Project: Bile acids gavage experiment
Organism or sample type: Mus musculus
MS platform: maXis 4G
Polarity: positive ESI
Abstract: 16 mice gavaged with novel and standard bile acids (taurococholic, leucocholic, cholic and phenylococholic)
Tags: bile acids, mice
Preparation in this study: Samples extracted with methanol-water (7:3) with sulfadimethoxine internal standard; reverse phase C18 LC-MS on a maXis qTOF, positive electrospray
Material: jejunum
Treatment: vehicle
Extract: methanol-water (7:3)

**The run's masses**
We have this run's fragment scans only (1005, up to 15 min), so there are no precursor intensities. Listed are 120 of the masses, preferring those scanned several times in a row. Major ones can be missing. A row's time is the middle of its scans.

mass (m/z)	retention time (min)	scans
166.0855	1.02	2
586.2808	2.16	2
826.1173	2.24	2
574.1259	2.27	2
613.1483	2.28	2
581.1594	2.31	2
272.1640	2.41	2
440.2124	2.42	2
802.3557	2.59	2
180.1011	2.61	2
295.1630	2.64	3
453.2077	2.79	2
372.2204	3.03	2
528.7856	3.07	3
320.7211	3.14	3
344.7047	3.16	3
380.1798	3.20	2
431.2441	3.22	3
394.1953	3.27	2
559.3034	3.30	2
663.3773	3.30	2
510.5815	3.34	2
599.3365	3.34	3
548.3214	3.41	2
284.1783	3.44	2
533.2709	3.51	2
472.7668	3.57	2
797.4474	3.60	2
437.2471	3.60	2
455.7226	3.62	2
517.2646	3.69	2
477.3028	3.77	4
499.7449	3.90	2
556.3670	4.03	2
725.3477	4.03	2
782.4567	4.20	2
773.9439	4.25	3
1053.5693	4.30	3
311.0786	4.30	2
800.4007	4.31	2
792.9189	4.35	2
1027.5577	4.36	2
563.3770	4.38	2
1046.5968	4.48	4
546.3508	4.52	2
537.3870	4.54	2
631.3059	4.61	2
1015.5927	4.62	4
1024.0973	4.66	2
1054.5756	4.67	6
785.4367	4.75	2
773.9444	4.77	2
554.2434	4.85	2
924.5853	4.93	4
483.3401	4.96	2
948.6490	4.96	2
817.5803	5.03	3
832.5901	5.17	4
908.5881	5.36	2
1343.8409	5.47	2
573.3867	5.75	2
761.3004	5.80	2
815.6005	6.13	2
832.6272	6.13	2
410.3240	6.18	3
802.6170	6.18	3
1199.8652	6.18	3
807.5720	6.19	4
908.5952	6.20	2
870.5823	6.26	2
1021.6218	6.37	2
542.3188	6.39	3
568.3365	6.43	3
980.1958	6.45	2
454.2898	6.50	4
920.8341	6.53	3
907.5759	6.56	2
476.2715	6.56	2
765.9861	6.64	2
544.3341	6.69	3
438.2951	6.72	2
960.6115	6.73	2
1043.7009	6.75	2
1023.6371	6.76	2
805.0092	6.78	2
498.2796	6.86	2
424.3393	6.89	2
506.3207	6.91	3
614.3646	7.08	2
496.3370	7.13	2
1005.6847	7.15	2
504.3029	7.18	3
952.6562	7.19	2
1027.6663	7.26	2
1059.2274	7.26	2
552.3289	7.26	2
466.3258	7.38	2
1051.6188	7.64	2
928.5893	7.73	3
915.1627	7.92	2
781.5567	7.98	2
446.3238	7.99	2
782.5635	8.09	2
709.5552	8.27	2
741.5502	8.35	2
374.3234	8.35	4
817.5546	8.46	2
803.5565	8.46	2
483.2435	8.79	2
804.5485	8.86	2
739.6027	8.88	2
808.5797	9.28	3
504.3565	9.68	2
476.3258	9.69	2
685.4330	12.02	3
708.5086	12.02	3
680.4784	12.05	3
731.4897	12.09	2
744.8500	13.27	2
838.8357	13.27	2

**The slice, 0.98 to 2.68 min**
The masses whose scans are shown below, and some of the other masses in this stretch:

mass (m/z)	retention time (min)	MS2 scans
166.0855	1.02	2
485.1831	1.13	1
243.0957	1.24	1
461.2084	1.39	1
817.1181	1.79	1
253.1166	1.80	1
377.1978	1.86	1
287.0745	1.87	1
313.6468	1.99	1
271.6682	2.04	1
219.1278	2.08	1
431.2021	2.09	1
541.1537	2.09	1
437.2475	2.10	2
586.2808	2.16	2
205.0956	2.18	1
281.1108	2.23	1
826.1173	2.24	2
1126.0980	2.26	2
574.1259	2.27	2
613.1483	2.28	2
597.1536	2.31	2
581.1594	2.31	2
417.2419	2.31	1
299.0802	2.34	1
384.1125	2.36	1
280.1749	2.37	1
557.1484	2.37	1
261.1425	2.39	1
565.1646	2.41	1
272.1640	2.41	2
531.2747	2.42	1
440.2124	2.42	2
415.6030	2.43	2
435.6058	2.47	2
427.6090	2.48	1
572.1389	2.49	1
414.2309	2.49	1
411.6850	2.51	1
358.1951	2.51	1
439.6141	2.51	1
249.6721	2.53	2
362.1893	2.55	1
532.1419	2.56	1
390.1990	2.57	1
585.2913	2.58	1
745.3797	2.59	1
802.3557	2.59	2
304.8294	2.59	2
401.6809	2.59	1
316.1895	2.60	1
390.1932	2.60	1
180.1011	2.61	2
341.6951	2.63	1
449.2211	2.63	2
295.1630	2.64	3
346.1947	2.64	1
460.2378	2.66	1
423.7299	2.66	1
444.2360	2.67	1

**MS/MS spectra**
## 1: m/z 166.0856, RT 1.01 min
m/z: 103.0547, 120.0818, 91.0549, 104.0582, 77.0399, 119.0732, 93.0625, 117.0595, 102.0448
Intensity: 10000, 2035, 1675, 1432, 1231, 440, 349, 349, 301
Ion formula probably C9H12NO2+. A better scan would help confirm this.
Assigned peaks: 91.0549 C7H7+; 103.0547 C8H7+

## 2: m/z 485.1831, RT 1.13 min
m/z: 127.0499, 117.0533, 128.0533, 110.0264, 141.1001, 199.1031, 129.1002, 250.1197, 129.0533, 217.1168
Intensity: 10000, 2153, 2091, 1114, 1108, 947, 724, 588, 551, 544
Ion formula probably C20H29N4O10+. Another ion of the same compound would help confirm this.
Assigned peaks: 127.0499 C5H7N2O2+; 199.1031 C4H15N4O5+

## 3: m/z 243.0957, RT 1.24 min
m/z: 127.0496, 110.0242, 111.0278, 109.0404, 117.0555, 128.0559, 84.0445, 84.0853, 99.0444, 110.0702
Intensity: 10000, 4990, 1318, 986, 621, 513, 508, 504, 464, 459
Likely Thymidine, Cc1cn(C2CC(O)C(CO)O2)c(=O)[nH]c1=O (C10H14N2O5, [M+H]+). Class: Pyrimidine nucleosides.
Assigned peaks: 84.0445 C4H6NO+; 99.0444 C5H7O2+; 109.0404 C5H5N2O+; 110.0242 C5H4NO2+; 127.0496 C5H7N2O2+ (*n1cc(C)c(=O)[nH]c1=O)
Candidates for C10H14N2O5 [M+H]+, with the chance of each: Thymidine, Cc1cn(C2CC(O)C(CO)O2)c(=O)[nH]c1=O: 74%; CC=C1C(=O)NC(=O)N1C1CC(O)C(CO)O1: 4%; something else: 22%

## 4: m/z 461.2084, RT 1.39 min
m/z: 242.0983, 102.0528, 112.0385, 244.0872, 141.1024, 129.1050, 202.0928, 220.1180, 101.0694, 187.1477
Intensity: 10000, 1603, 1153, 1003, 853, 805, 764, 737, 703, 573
Small ions: 141.1024 C7H13N2O+, 112.0385 C5H6NO2+.

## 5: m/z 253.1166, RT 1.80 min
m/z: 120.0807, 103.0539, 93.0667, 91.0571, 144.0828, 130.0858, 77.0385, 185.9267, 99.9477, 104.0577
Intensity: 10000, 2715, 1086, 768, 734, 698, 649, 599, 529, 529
[M+H]+ of C12H16N2O4; probably H-Phe-Ser-OH, NC(Cc1ccccc1)C(=O)NC(CO)C(=O)O or a near isomer. Class: Carboxylic acids and derivatives.
Assigned peaks: 77.0385 C6H5+; 93.0667 C2H9N2O2+; 103.0539 C8H7+; 120.0807 C8H10N+; 130.0858 C6H12NO2+

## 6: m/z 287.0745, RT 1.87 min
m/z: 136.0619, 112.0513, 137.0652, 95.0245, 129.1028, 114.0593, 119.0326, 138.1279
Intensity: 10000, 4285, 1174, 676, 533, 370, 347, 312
Small ions: 95.0245 C4H3N2O+.

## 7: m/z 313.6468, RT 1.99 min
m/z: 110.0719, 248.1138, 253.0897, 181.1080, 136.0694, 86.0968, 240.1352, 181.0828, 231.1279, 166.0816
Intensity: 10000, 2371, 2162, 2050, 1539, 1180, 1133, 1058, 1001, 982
Small ions: 86.0968 C5H12N+.

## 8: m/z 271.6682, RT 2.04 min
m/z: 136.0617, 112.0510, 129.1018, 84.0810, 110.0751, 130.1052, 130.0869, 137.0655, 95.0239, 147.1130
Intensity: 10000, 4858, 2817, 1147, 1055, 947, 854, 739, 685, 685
No confident match or formula.

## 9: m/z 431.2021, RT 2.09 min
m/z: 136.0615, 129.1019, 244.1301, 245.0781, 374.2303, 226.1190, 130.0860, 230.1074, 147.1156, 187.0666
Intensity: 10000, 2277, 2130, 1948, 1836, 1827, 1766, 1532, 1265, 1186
Small ions: 136.0615 C5H6N5+, 130.0860 C6H12NO2+, 129.1019 C6H13N2O+.

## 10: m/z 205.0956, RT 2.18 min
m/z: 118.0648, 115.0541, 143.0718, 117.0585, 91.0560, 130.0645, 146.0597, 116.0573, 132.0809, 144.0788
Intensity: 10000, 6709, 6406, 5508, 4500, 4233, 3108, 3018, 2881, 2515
Ion formula probably C11H13N2O2+. A better scan would help confirm this.
Assigned peaks: 115.0541 C9H7+; 118.0648 C8H8N+; 130.0645 C9H8N+; 132.0809 C9H10N+; 143.0718 C10H9N+•; 146.0597 C9H8NO+

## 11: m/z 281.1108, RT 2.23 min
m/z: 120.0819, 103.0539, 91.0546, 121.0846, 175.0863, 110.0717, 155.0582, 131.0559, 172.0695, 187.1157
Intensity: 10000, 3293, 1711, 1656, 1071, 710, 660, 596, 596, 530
Composition C13H17N2O5+; not identified further. A better scan would help confirm this.

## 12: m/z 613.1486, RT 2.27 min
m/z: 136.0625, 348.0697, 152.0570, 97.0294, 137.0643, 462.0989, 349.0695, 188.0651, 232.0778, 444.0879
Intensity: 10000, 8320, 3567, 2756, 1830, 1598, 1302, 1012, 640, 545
Ion C20H26N10O11P+, likely [M+H]+ of C20H25N10O11P; structure open. Class: Purine nucleotides.
Assigned peaks: 152.0570 C5H6N5O+
Candidates for C20H25N10O11P [M+H]+, with the chance of each: Nc1nc2c(ncn2C2OC(CO)C(OP(=O)(O)OCC3OC(n4cnc5c(N)ncnc54)C(O)C3O)C2O)c(=O)[nH]1: 14%; Nc1nc2c(ncn2C2OC(CO)C(O)C2OP(=O)(O)OCC2OC(n3cnc4c(N)ncnc43)C(O)C2O)c(=O)[nH]1: 10%; Nc1nc2c(ncn2C2OC(COP(=O)(O)OC3C(CO)OC(n4cnc5c(N)ncnc54)C3O)C(O)C2O)c(=O)[nH]1: 8%; something else: 68%

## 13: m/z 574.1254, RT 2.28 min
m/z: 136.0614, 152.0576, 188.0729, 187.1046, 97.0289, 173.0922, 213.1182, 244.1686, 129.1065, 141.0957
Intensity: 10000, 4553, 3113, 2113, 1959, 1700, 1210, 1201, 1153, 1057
Ion formula probably C19H25N7O12P+.
Assigned peaks: 97.0289 C5H5O2+; 136.0614 C5H6N5+; 173.0922 C7H13N2O3+; 213.1182 C5H17N4O5+
Candidates for C19H24N7O12P [M+H]+, with the chance of each: Nc1ncnc2c1ncn2C1OC(CO)C(OP(=O)(O)OCC2OC(n3ccc(=O)[nH]c3=O)C(O)C2O)C1O: 20%; Uridylyladenosine, Nc1ncnc2c1ncn2C1OC(COP(=O)(O)OC2C(CO)OC(n3ccc(=O)[nH]c3=O)C2O)C(O)C1O: 13%; Nc1ncnc2c1ncn2C1OC(COP(=O)(O)OC2C(O)C(CO)OC2n2ccc(O)nc2=O)C(O)C1O: 5%; Nc1ncnc2c1ncn2C1OC(CC(OP(=O)(O)O)C2OC(n3ccc(=O)[nH]c3=O)C(O)C2O)C(O)C1O: 5%; Nc1ncnc2c1ncn2C1OC(CC2(n3ccc(=O)[nH]c3=O)OC(COP(=O)(O)O)C(O)C2O)C(O)C1O: 4%; something else: 53%

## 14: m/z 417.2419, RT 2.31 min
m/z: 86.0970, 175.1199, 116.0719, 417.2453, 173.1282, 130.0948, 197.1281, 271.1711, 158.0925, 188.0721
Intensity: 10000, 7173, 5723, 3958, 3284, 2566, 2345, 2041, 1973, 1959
Ion C17H33N6O6+, likely [M+H]+ of C17H32N6O6; structure open. Class: Polypeptides.
Assigned peaks: 86.0970 C5H12N+; 158.0925 C6H12N3O2+; 173.1282 C8H17N2O2+; 197.1281 C10H17N2O2+; 271.1711 C7H23N6O5+; 417.2453 C17H33N6O6+ precursor

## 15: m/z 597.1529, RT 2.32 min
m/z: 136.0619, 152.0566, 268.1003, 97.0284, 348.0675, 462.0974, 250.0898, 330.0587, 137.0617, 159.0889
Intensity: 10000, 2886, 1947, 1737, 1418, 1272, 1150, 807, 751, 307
Tentatively Nc1ncnc2c1ncn2C1OC(COP(=O)(O)OC2C(CO)OC(n3cnc4c(N)ncnc43)C2O)C(O)C1O or a related isomer (C20H25N10O10P, [M+H]+). Class: Purine nucleotides.
Assigned peaks: 97.0284 C5H5O2+; 136.0619 C5H6N5+; 152.0566 C5H6N5O+
Candidates for C20H25N10O10P [M+H]+, with the chance of each: Nc1ncnc2c1ncn2C1OC(COP(=O)(O)OC2C(CO)OC(n3cnc4c(N)ncnc43)C2O)C(O)C1O: 32%; Nc1ncnc2c1ncn2C1OC(COP(=O)(O)OC2C(O)C(CO)OC2n2cnc3c(N)ncnc32)C(O)C1O: 10%; Nc1ncnc2c1ncn2C1OC(COP(=O)(O)OCC2OC(n3cnc4c(N)ncnc43)C(O)C2O)C(O)C1O: 4%; COC1OC(n2cnc3c(N)ncnc32)C(O)C1OP(=O)(O)OCC1OC(n2cnc3c(N)ncnc32)C(O)C1O: 4%; something else: 50%

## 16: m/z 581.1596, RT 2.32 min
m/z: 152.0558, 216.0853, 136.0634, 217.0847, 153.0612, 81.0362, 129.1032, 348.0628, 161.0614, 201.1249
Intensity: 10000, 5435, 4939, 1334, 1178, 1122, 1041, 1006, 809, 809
Ion formula probably C20H26N10O9P+.

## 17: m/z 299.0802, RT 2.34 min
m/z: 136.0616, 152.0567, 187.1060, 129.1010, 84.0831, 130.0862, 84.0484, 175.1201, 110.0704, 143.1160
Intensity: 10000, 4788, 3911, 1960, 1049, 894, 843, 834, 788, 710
Ion formula probably C11H15N4O4S+. This spectrum alone may not be enough to confirm it.

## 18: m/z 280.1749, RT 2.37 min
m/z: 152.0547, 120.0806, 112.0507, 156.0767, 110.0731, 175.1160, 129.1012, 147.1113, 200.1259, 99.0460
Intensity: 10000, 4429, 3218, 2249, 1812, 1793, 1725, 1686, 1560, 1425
Small ions: 156.0767 C6H10N3O2+.

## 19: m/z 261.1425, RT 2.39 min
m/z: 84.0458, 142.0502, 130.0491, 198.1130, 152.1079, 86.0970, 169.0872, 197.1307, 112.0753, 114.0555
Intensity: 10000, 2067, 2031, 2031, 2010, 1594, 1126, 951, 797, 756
Ion formula probably C11H21N2O5+. A better scan would help confirm this.

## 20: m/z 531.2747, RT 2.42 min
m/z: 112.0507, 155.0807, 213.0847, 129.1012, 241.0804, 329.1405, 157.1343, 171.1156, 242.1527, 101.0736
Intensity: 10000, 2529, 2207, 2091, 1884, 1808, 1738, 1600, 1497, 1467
Ion formula probably C22H39N6O9+. This spectrum alone may not be enough to confirm it.
Assigned peaks: 112.0507 C4H6N3O+; 129.1012 C6H13N2O+; 155.0807 C7H11N2O2+; 157.1343 C8H17N2O+; 241.0804 C8H11N5O4+•; 242.1527 C16H20NO+; 329.1405 C8H21N6O8+

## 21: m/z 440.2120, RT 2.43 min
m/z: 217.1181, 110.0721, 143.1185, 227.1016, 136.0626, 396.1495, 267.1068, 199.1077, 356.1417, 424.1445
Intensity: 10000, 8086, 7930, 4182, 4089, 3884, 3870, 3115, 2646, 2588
Small ions: 143.1185 C7H15N2O+.

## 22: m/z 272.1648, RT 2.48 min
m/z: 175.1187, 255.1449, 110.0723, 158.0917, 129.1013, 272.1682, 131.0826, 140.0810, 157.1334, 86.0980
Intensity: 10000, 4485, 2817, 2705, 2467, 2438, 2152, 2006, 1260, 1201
Unknown.

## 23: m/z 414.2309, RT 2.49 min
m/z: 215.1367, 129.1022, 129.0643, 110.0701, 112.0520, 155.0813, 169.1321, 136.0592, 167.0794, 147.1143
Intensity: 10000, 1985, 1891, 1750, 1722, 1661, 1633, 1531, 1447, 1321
Small ions: 155.0813 C7H11N2O2+, 129.1022 C6H13N2O+.

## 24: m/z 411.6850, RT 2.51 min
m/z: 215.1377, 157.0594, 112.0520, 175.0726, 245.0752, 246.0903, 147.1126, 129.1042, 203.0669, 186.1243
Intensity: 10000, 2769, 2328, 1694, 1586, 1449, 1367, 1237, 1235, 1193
Small ions: 147.1126 C6H15N2O2+.

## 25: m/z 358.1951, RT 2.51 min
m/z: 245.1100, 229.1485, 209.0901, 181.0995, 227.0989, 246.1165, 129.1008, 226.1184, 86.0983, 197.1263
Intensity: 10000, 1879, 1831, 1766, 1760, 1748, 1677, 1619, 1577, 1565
Ion formula probably C16H28N3O6+. Much of the strong signal is not assigned to this ion.

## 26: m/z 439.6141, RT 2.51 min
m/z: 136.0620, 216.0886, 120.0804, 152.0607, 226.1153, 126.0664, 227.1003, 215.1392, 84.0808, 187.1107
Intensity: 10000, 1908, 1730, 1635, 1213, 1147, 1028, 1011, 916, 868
Small ions: 120.0804 C8H10N+, 84.0808 C5H10N+.

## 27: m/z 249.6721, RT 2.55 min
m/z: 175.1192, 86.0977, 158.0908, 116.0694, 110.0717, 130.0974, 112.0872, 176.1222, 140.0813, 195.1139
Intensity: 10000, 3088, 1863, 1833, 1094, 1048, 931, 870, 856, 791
No confident match or formula.

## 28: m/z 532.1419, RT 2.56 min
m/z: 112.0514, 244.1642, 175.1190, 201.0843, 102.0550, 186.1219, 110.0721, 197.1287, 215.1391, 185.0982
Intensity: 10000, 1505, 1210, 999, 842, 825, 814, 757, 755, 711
Small ions: 102.0550 C4H8NO2+.

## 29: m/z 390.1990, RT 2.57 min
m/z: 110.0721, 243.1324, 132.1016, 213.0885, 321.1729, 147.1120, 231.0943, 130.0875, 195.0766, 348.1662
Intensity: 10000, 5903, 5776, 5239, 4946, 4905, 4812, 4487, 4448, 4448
Small ions: 147.1120 C6H15N2O2+.

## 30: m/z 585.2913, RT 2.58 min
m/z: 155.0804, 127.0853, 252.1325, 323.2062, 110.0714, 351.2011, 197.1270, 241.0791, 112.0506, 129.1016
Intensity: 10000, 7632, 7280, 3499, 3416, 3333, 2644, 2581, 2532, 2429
Small ions: 112.0506 C4H6N3O+.

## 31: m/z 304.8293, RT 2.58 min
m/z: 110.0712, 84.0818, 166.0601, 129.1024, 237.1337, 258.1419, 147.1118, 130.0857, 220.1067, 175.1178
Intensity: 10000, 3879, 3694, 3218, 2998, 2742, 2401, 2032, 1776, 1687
No annotation.

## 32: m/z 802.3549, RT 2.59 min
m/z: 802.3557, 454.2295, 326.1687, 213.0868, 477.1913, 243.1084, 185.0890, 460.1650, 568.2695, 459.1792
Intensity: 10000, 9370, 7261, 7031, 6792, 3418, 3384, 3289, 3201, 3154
Unassigned.

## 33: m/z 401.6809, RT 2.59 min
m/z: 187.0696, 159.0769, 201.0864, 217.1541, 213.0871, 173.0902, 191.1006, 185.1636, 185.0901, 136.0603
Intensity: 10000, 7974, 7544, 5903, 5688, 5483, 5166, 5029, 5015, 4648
No confident match or formula.

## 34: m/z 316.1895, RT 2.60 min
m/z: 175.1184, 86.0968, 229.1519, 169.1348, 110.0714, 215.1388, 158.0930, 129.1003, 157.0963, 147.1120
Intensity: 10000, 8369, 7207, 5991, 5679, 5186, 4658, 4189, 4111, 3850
Ion formula probably C19H26NO3+. This spectrum alone may not be enough to confirm it. Much of the strong signal is not assigned to this ion.

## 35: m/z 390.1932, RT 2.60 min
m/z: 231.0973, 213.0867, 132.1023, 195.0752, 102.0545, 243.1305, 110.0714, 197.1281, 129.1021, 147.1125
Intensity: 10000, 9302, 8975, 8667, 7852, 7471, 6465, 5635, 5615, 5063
Small ions: 147.1125 C6H15N2O2+, 132.1023 C6H14NO2+, 129.1021 C6H13N2O+, 102.0545 C4H8NO2+.

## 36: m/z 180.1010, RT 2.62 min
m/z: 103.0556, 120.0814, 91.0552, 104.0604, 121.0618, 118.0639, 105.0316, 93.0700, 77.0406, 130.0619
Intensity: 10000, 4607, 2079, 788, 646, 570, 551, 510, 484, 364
Mass differences fit C2H4O2 to 120.0814. Small ions: 120.0814 C8H10N+, 93.0700 C7H9+.

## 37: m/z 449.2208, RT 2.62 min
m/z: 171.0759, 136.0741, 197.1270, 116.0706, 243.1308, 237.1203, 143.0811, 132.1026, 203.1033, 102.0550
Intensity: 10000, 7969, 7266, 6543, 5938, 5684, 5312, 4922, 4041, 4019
Ion formula probably C18H33N4O9+.
Assigned peaks: 102.0550 C4H8NO2+; 116.0706 C5H10NO2+; 132.1026 C6H14NO2+; 136.0741 C6H8N4+•; 143.0811 C6H11N2O2+; 171.0759 C7H11N2O3+; 203.1033 C8H15N2O4+; 243.1308 C6H19N4O6+

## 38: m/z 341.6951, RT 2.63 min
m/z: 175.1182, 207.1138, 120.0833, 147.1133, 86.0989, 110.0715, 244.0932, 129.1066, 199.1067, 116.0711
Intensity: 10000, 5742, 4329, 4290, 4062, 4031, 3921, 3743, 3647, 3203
Small ions: 116.0711 C5H10NO2+.

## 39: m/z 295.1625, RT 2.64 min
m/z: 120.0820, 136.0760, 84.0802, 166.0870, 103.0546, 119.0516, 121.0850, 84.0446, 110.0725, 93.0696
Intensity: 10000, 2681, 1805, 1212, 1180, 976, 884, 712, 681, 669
Ion C15H23N2O4+, likely [M+H]+ of C15H22N2O4; structure open.

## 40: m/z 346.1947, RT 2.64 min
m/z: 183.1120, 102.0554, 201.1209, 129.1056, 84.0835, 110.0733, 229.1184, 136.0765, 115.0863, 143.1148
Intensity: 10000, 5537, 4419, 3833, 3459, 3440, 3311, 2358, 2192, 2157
Ion formula probably C15H28N3O6+.
Assigned peaks: 102.0554 C4H8NO2+; 115.0863 C5H11N2O+; 136.0765 C8H10NO+; 183.1120 C9H15N2O2+; 229.1184 C10H17N2O4+
Candidates for C15H27N3O6 [M+H]+, with the chance of each: Glu-Val-Val, CC(C)C(NC(=O)C(NC(=O)C(N)CCC(=O)O)C(C)C)C(=O)O: 16%; Val-Glu-Val, CC(C)C(N)C(=O)NC(CCC(=O)O)C(=O)NC(C(=O)O)C(C)C: 8%; Asp-Ile-Val, CCC(C)C(NC(=O)C(N)CC(=O)O)C(=O)NC(C(=O)O)C(C)C: 4%; something else: 72%

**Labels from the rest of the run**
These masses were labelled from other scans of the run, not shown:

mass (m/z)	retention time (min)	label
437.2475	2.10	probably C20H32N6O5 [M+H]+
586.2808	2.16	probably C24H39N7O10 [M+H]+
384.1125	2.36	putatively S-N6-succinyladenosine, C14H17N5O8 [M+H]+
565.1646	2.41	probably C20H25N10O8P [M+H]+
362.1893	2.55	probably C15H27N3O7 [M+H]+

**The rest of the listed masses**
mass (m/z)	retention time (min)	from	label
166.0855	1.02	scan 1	tentatively C9H12NO2+
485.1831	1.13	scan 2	tentatively C20H29N4O10+
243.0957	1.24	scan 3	likely Thymidine, C10H14N2O5 [M+H]+
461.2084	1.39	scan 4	unknown
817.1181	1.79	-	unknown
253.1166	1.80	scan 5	likely H-Phe-Ser-OH or an isomer, C12H16N2O4 [M+H]+
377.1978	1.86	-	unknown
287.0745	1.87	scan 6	unknown
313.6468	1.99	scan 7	unknown
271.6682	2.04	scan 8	unknown
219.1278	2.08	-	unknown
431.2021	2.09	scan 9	unknown
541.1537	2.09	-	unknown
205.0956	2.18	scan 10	tentatively C11H13N2O2+
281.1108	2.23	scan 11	probably C13H17N2O5+
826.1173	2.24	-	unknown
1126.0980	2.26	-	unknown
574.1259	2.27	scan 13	tentatively C19H25N7O12P+
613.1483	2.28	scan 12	probably C20H25N10O11P [M+H]+
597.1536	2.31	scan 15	tentatively Nc1ncnc2c1ncn2C1OC(COP(=O)(O)OC2C(CO)OC(n3cnc4c(N)ncnc43)C2O)C(O)C1O or an isomer, C20H25N10O10P [M+H]+
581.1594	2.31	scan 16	tentatively C20H26N10O9P+
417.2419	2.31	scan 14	probably C17H32N6O6 [M+H]+
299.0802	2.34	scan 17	tentatively C11H15N4O4S+
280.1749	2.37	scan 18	unknown
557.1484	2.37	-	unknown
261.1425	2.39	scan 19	tentatively C11H21N2O5+
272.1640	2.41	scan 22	unknown
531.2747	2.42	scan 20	tentatively C22H39N6O9+
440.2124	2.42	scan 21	unknown
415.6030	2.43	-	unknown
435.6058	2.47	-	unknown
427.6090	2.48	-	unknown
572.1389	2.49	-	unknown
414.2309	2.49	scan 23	unknown
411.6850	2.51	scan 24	unknown
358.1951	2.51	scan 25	tentatively C16H28N3O6+ (the spectrum may be mixed)
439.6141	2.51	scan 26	unknown
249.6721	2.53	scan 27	unknown
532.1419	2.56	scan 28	unknown
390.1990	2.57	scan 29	unknown
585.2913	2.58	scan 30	unknown
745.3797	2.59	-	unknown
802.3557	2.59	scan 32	unknown
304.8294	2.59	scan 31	unknown
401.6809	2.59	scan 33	unknown
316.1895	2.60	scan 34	tentatively C19H26NO3+ (the spectrum may be mixed)
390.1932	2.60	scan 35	unknown
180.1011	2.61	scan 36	unknown
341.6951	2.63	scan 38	unknown
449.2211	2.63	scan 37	tentatively C18H33N4O9+
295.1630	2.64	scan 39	probably C15H22N2O4 [M+H]+
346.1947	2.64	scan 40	tentatively C15H28N3O6+
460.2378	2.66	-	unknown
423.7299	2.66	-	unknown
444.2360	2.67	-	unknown